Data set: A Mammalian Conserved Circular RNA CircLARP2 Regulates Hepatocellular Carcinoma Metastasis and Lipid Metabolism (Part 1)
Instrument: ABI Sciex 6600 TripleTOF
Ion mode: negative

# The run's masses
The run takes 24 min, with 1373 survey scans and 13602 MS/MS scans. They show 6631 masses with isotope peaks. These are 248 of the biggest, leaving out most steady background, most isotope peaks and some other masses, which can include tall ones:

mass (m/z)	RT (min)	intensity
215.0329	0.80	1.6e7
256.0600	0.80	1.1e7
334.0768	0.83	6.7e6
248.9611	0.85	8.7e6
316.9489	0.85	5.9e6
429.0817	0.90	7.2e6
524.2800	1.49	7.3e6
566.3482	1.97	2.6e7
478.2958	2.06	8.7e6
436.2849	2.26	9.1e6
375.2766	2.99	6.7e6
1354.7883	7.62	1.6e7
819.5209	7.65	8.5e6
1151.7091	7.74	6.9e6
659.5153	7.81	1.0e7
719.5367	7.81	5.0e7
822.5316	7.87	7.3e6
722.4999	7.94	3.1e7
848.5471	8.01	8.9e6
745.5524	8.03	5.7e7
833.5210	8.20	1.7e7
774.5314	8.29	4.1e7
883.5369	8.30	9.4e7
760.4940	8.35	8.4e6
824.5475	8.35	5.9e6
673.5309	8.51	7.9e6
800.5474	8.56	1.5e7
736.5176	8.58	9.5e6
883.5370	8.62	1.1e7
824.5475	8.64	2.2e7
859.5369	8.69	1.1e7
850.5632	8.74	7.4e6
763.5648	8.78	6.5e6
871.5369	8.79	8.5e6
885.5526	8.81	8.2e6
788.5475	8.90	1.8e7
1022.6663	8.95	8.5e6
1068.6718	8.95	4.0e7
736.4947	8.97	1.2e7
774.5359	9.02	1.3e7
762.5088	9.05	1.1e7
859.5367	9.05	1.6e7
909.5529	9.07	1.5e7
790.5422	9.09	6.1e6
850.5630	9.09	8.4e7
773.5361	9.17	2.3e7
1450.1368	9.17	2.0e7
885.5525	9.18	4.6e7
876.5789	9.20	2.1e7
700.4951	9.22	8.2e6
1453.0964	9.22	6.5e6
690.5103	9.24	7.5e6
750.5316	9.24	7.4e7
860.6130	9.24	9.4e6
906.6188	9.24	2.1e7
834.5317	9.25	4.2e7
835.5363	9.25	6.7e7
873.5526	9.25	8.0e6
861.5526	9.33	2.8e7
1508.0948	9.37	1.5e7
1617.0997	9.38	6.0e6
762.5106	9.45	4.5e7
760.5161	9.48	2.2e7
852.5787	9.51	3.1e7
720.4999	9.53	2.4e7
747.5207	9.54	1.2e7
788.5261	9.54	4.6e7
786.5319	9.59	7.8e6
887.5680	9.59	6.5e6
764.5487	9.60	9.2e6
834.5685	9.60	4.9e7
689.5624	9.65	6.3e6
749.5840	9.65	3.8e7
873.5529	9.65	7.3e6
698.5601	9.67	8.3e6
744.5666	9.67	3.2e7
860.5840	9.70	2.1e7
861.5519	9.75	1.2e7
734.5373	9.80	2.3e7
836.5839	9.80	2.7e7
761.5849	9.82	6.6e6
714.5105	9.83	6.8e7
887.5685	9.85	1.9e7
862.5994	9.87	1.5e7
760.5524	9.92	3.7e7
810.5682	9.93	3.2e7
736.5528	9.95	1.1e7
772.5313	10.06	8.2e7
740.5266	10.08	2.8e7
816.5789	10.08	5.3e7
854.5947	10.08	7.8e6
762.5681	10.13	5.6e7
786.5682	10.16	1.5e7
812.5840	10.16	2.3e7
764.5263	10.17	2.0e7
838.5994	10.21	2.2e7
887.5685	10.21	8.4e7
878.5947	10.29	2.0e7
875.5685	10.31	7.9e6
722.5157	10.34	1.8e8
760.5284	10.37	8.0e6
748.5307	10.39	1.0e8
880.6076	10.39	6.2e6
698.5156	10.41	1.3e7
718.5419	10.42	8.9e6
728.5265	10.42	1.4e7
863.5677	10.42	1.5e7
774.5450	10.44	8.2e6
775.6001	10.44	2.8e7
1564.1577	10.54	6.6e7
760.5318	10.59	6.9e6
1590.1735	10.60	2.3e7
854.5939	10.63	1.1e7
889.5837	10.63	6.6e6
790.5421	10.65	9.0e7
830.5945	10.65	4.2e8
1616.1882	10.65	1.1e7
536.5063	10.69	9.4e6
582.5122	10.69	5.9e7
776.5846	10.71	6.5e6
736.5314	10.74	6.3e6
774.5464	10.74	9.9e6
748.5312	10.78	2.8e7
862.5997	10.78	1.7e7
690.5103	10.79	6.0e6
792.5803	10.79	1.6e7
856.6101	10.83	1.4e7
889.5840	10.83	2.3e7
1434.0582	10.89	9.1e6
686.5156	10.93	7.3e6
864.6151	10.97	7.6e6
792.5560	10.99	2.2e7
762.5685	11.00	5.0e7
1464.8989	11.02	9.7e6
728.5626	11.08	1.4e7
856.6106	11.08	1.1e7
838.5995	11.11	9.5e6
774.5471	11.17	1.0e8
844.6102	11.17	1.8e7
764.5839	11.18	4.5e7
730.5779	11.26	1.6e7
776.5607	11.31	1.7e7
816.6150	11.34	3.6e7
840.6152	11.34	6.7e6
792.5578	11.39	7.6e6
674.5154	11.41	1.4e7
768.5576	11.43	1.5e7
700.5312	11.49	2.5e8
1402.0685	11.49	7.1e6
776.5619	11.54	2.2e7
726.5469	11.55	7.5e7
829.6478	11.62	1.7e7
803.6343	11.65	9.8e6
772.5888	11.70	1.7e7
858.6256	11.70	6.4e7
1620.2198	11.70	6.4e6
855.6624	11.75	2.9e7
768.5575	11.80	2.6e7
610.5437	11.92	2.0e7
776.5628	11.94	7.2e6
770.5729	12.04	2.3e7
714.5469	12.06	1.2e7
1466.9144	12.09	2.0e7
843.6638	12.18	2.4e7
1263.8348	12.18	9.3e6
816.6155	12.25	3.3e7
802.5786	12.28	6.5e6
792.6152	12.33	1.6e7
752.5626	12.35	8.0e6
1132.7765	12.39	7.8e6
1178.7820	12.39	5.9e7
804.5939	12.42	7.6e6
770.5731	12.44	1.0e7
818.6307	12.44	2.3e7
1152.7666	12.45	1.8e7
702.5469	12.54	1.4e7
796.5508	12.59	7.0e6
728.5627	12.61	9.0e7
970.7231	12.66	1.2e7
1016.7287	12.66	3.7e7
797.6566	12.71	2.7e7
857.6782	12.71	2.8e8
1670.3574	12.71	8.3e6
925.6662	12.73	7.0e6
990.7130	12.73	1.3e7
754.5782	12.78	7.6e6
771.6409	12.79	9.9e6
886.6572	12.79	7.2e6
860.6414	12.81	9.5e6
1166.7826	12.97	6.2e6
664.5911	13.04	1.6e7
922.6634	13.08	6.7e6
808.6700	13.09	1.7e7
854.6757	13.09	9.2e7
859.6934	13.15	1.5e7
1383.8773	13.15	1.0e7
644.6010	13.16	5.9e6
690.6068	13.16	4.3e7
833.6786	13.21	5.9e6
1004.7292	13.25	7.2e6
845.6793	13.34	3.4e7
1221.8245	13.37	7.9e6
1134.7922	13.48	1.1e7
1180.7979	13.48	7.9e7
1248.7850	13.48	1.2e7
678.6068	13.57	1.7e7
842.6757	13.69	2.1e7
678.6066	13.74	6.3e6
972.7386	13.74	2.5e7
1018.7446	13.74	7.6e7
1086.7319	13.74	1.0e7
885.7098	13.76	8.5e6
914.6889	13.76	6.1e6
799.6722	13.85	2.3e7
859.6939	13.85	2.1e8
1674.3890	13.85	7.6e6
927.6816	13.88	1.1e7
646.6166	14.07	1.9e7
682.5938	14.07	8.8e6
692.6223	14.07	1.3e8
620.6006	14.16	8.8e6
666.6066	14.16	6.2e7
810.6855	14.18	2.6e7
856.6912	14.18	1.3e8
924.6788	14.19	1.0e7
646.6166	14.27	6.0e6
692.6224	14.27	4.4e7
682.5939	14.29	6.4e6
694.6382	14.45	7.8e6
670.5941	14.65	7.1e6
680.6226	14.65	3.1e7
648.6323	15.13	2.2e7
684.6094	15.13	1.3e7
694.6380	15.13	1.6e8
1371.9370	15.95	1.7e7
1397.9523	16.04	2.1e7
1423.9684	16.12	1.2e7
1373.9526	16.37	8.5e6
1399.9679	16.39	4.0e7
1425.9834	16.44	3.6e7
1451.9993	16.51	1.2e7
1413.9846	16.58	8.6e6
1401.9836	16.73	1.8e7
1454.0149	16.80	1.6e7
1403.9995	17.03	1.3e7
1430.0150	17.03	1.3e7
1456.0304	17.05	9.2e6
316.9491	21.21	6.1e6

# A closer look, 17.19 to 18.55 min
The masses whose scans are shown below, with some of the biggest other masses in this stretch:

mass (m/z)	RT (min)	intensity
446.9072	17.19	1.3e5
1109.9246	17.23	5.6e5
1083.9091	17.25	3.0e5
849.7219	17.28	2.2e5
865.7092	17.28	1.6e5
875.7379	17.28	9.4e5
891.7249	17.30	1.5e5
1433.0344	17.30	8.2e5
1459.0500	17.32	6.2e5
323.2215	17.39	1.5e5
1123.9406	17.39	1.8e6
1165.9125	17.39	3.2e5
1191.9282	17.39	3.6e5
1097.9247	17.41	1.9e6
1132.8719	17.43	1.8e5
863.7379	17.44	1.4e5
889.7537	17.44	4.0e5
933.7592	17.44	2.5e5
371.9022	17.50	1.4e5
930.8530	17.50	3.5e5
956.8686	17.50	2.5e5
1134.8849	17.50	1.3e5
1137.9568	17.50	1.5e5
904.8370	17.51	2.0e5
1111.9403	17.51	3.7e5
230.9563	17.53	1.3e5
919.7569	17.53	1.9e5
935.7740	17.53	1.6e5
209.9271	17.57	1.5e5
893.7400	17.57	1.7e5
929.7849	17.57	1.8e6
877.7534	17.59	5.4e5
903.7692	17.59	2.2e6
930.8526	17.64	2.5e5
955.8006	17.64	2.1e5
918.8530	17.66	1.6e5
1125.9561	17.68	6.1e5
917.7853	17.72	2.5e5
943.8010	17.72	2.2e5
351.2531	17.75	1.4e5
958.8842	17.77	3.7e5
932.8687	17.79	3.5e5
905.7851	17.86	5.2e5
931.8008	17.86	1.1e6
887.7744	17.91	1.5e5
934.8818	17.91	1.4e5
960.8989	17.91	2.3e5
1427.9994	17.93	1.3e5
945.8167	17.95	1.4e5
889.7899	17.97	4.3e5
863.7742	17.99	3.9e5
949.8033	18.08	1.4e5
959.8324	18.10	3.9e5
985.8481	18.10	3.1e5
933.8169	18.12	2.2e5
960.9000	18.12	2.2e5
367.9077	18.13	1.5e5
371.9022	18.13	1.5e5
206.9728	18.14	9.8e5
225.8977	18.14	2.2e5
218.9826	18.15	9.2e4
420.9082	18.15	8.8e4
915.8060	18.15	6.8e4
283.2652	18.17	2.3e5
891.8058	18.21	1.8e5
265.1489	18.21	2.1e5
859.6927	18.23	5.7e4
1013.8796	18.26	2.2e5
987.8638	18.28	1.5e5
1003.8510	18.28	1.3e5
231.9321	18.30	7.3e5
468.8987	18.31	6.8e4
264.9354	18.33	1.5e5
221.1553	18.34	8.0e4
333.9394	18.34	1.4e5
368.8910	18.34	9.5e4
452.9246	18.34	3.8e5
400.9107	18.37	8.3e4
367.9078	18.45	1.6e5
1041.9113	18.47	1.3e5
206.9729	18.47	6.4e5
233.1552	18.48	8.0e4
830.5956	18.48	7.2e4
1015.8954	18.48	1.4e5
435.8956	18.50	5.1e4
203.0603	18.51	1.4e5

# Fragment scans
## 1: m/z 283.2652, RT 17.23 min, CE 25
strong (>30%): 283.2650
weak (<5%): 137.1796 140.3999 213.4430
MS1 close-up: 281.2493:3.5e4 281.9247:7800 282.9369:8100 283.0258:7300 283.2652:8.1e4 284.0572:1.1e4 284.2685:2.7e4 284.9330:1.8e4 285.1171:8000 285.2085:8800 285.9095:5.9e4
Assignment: Ion formula probably C18H35O2-. A better scan would help confirm this.

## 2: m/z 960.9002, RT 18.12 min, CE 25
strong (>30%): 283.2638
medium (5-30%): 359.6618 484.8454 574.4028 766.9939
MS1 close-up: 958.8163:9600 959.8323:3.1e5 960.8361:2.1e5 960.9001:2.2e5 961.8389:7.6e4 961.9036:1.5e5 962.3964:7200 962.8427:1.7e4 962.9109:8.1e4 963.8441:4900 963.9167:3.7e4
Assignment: Ion formula probably C61H118NO6-.

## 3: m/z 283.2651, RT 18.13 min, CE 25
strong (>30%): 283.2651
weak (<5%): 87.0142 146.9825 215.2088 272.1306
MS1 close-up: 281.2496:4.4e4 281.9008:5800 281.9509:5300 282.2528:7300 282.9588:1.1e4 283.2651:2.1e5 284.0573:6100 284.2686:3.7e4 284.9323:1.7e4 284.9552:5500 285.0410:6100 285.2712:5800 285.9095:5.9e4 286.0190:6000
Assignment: Ion formula probably C18H35O2-.

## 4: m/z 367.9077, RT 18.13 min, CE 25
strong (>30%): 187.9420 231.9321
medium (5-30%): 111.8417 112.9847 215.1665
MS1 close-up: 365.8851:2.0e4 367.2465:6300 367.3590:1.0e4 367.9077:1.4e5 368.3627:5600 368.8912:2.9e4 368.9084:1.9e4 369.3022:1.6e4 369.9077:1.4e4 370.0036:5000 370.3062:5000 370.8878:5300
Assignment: Likely inorganic or metal-containing ion.

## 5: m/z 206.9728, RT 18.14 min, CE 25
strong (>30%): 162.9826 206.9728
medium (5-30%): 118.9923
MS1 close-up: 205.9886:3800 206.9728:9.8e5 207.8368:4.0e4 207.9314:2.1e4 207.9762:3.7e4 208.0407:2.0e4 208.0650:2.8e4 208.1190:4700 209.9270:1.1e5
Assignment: Likely inorganic or metal-containing ion. A better scan would help confirm this.

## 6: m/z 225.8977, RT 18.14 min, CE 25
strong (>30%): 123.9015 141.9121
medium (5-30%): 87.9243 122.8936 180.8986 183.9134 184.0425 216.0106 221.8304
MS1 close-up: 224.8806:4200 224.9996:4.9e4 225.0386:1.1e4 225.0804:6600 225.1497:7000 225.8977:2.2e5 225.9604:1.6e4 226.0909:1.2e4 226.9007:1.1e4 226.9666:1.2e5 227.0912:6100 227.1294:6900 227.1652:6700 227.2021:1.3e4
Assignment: Likely inorganic or metal-containing ion.

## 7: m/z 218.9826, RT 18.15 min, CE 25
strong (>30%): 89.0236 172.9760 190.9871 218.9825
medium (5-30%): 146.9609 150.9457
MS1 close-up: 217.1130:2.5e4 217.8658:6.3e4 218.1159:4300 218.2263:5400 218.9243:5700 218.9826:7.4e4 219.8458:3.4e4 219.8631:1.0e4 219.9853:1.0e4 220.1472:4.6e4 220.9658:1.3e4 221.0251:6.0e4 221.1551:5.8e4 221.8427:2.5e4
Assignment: Likely inorganic or metal-containing ion.

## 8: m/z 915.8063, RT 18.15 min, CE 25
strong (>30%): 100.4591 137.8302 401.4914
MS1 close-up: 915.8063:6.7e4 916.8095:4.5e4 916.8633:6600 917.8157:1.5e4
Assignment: Ion formula probably C58H107O7-. A better scan would help confirm this. Some main peaks are unassigned, so the spectrum may be mixed.

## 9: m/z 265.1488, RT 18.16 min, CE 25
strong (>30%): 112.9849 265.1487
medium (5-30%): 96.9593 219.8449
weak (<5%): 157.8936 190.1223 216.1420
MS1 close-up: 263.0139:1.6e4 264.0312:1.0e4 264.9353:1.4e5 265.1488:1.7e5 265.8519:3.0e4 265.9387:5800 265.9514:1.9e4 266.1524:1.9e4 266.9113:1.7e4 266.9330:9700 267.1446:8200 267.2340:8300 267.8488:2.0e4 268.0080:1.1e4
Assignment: Ion formula probably C12H25O4S-.

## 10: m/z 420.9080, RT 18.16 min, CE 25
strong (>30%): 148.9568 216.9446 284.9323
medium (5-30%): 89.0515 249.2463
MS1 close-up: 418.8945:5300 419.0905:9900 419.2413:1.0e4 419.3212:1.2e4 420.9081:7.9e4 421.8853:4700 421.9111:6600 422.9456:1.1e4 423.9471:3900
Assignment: Likely inorganic or metal-containing ion.

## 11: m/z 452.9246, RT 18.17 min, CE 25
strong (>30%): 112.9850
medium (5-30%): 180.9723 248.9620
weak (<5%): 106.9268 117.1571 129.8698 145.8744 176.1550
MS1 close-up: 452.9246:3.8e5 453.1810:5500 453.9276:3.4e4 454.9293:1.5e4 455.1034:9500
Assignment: Likely inorganic or metal-containing ion.

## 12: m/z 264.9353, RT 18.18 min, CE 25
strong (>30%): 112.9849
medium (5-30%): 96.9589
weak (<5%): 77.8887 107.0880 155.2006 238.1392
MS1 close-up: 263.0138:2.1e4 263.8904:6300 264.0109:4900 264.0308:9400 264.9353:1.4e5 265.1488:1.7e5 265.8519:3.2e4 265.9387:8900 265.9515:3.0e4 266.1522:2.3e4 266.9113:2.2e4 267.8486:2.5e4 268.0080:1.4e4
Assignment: Likely inorganic or metal-containing ion. The spectrum may be mixed.

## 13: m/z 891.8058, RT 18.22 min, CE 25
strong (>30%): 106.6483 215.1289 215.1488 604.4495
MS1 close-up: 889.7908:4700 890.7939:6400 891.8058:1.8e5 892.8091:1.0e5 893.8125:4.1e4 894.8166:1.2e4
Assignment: Ion formula probably C56H107O7-. Some main peaks are unassigned, so the spectrum may be mixed.

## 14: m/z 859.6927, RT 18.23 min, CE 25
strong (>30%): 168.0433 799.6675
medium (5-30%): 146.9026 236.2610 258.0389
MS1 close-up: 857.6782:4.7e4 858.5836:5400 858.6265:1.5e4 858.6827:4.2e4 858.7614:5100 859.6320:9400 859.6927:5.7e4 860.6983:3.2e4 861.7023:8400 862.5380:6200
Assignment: Fragments are those of a sphingomyelin. Mass fits SM 42:1;O2, C47H95N2O6P, as [M+HCOO]-.
Fragment ions: m/z 258.0389 C6H13NO8P-; m/z 168.0433 C4H11NO4P-

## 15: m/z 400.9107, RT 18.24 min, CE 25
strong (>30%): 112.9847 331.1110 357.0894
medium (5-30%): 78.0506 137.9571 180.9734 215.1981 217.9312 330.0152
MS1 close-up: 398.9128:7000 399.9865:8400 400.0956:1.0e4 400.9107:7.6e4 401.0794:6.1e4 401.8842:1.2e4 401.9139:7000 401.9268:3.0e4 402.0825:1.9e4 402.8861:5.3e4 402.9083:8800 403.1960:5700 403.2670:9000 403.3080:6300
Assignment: Likely inorganic or metal-containing ion.

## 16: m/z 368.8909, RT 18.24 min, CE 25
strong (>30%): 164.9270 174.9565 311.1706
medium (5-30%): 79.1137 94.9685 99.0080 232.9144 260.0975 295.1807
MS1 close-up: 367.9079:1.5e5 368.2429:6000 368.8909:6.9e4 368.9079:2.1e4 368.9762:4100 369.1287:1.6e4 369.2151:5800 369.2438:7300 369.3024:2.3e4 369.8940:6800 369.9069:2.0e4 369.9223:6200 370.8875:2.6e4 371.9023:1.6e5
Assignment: Likely inorganic or metal-containing ion. The spectrum may be mixed.

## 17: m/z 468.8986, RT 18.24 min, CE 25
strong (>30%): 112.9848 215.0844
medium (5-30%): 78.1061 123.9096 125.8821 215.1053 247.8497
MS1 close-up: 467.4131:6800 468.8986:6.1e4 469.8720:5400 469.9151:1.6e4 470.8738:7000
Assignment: Likely inorganic or metal-containing ion.

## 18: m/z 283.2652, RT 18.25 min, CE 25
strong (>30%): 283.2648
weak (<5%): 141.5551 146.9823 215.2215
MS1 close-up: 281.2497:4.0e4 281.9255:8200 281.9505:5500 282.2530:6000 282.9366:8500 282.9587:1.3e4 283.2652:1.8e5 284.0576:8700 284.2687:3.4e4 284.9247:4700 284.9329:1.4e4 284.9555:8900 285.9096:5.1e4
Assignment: Ion formula C18H35O2-; adduct and structure open. A better scan would help confirm this.

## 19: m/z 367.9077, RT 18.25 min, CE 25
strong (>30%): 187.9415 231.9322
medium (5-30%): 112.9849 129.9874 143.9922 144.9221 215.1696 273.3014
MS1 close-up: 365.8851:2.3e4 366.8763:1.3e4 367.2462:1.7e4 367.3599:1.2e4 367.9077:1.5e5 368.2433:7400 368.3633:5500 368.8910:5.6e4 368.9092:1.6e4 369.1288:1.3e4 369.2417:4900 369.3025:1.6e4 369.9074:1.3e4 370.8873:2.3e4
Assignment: Likely inorganic or metal-containing ion.

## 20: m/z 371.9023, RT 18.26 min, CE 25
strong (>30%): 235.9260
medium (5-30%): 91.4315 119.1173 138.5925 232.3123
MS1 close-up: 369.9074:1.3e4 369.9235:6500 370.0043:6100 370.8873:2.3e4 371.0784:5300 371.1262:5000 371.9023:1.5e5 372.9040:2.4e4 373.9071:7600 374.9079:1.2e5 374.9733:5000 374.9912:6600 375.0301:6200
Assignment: Likely inorganic or metal-containing ion. A better scan would help confirm this.

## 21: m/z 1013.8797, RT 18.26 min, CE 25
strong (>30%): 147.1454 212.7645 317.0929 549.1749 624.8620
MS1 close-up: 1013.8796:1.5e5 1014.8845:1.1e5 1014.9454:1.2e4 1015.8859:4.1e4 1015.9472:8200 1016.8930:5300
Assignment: Ion formula probably C64H117O8-. A better scan would help confirm this. Some main peaks are unassigned, so the spectrum may be mixed.

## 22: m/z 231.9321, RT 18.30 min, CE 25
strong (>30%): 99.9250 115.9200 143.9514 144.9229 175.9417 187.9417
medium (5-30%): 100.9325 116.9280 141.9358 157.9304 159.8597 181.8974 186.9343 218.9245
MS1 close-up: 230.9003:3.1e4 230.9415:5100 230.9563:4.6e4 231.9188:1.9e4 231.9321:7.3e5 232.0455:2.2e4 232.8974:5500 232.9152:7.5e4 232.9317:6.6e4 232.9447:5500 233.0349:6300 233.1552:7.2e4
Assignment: Likely inorganic or metal-containing ion.

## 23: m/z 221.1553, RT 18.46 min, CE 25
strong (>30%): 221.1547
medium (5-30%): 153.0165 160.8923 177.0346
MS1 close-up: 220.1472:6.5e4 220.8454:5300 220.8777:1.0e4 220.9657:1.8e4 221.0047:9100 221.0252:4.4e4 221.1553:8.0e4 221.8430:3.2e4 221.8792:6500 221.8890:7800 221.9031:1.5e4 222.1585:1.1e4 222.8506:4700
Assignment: Ion formula C14H21O2-; adduct and structure open. Possibly formed in the source. The spectrum may be mixed.

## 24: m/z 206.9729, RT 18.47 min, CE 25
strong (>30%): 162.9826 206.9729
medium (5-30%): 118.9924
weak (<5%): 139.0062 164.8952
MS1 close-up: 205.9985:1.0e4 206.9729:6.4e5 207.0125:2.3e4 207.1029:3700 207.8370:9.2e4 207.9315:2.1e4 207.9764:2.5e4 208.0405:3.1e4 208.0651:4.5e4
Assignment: Likely inorganic or metal-containing ion.

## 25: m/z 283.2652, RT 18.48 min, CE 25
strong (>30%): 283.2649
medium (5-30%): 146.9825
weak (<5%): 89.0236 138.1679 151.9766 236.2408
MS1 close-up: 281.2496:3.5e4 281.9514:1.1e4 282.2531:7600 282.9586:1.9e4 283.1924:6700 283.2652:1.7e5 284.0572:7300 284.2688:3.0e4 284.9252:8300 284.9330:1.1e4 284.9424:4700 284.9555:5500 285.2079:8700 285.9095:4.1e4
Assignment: Ion formula probably C18H35O2-.

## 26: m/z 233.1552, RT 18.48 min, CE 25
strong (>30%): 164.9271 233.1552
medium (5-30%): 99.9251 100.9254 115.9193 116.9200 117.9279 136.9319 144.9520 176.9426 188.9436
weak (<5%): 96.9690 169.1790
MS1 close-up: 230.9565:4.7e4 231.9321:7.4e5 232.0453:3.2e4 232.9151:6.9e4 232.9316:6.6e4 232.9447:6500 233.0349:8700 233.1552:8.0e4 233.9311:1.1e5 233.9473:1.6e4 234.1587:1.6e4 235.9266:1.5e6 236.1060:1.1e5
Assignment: Likely inorganic or metal-containing ion. The spectrum may be mixed.

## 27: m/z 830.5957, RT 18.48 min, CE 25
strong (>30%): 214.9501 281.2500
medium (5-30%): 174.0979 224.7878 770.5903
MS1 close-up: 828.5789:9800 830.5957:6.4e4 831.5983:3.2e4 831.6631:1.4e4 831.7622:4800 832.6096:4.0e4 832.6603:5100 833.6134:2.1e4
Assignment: Tentatively the lipid PC 36:2 (C44H84NO8P, [M+HCOO]-). A better scan would help confirm this.
Fragment ions: m/z 281.2500 C18H33O2-

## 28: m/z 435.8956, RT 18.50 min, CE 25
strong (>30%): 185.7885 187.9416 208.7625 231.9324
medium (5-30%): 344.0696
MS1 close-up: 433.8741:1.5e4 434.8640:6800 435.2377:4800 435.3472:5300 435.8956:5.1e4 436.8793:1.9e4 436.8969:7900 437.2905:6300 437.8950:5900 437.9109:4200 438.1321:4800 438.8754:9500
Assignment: Likely inorganic or metal-containing ion.

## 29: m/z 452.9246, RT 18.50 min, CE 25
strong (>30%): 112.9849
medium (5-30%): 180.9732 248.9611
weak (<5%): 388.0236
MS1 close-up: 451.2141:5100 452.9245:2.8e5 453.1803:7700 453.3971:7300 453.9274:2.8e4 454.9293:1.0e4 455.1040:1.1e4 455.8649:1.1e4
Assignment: Likely inorganic or metal-containing ion.

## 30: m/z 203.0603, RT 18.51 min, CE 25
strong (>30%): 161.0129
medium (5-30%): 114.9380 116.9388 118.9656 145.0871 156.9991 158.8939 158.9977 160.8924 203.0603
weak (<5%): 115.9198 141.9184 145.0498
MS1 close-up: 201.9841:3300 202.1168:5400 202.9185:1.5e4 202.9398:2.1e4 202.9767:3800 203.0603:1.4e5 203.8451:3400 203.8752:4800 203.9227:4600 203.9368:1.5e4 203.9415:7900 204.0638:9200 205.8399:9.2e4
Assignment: Mass differences fit C3H6 to 161.0129. No confident formula. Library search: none.

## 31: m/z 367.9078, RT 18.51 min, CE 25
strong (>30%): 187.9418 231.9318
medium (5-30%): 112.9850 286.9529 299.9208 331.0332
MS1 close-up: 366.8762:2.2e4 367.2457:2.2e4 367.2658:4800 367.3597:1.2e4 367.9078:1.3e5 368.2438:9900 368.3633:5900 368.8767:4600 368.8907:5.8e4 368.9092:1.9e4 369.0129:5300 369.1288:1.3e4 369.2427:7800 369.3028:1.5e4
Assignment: Likely inorganic or metal-containing ion.

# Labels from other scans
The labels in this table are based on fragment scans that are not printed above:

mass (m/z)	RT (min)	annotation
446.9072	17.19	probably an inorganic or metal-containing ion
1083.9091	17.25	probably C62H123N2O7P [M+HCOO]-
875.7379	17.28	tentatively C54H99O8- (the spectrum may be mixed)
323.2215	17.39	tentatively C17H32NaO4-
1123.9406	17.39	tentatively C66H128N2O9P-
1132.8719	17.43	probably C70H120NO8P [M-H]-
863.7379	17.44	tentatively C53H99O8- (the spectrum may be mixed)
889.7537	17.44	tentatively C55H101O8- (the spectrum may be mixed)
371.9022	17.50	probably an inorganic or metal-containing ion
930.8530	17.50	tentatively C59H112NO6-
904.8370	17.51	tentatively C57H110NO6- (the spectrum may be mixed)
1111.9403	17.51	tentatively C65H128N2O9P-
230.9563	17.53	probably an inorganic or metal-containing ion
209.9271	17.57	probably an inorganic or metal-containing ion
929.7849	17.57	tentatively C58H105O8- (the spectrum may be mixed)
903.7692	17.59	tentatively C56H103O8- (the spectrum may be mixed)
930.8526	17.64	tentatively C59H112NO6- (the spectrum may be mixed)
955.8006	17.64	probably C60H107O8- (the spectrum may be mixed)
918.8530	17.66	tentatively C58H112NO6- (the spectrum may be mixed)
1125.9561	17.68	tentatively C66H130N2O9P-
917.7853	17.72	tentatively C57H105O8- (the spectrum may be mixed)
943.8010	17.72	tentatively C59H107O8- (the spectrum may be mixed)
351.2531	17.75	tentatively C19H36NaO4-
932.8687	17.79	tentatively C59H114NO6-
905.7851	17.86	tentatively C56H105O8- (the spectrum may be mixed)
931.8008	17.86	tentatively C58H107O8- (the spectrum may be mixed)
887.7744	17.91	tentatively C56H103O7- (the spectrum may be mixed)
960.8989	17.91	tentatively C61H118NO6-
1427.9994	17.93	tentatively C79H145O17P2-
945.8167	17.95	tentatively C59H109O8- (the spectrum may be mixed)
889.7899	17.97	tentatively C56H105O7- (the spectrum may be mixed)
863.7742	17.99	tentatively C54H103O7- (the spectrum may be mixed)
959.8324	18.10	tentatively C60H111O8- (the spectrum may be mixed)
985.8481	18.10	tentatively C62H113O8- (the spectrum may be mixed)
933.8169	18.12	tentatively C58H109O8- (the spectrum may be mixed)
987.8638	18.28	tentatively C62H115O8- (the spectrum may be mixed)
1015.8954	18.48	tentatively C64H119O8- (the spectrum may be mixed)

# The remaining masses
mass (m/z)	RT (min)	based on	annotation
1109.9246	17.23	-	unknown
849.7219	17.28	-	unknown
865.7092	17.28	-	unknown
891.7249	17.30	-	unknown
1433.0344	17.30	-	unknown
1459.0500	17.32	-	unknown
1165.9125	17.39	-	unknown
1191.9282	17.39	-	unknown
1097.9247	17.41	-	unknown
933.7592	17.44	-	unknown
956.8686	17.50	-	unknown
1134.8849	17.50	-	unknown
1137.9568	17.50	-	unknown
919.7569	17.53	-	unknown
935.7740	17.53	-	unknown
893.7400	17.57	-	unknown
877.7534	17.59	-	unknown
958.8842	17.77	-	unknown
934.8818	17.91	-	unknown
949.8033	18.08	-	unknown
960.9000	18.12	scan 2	tentatively C61H118NO6-
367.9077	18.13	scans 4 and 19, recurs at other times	probably an inorganic or metal-containing ion (perhaps background, or a peak's tail)
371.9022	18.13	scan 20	probably an inorganic or metal-containing ion
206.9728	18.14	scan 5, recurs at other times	probably an inorganic or metal-containing ion (perhaps background, or a peak's tail)
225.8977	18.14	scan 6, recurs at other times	probably an inorganic or metal-containing ion (perhaps background, or a peak's tail)
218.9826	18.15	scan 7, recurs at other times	probably an inorganic or metal-containing ion (perhaps background, or a peak's tail)
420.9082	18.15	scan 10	probably an inorganic or metal-containing ion
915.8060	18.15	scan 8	tentatively C58H107O7- (the spectrum may be mixed)
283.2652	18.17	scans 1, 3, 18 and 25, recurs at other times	tentatively C18H35O2- (perhaps background, or a peak's tail)
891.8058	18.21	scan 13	tentatively C56H107O7- (the spectrum may be mixed)
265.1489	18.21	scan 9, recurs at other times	tentatively C12H25O4S- (perhaps background, or a peak's tail)
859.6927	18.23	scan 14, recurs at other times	SM 42:1;O2, C47H95N2O6P [M+HCOO]- (perhaps background, or a peak's tail)
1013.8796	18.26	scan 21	tentatively C64H117O8- (the spectrum may be mixed)
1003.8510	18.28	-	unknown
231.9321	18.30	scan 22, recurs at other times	probably an inorganic or metal-containing ion (perhaps background, or a peak's tail)
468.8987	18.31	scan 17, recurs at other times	probably an inorganic or metal-containing ion (perhaps background, or a peak's tail)
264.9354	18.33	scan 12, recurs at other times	probably an inorganic or metal-containing ion (perhaps background, or a peak's tail)
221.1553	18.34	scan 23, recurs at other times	probably C14H21O2- (the spectrum may be mixed) (perhaps background, or a peak's tail)
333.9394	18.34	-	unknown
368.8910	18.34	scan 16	probably an inorganic or metal-containing ion
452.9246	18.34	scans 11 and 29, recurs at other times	probably an inorganic or metal-containing ion (perhaps background, or a peak's tail)
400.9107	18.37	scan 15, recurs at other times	probably an inorganic or metal-containing ion (perhaps background, or a peak's tail)
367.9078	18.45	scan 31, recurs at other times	probably an inorganic or metal-containing ion (perhaps background, or a peak's tail)
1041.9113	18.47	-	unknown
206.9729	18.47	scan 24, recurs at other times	probably an inorganic or metal-containing ion (perhaps background, or a peak's tail)
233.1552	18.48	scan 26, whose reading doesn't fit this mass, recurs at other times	unknown (perhaps background, or a peak's tail)
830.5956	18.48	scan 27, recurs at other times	tentatively PC 36:2, C44H84NO8P [M+HCOO]- (perhaps background, or a peak's tail)
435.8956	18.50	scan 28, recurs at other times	probably an inorganic or metal-containing ion (perhaps background, or a peak's tail)
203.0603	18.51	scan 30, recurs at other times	unknown (perhaps background, or a peak's tail)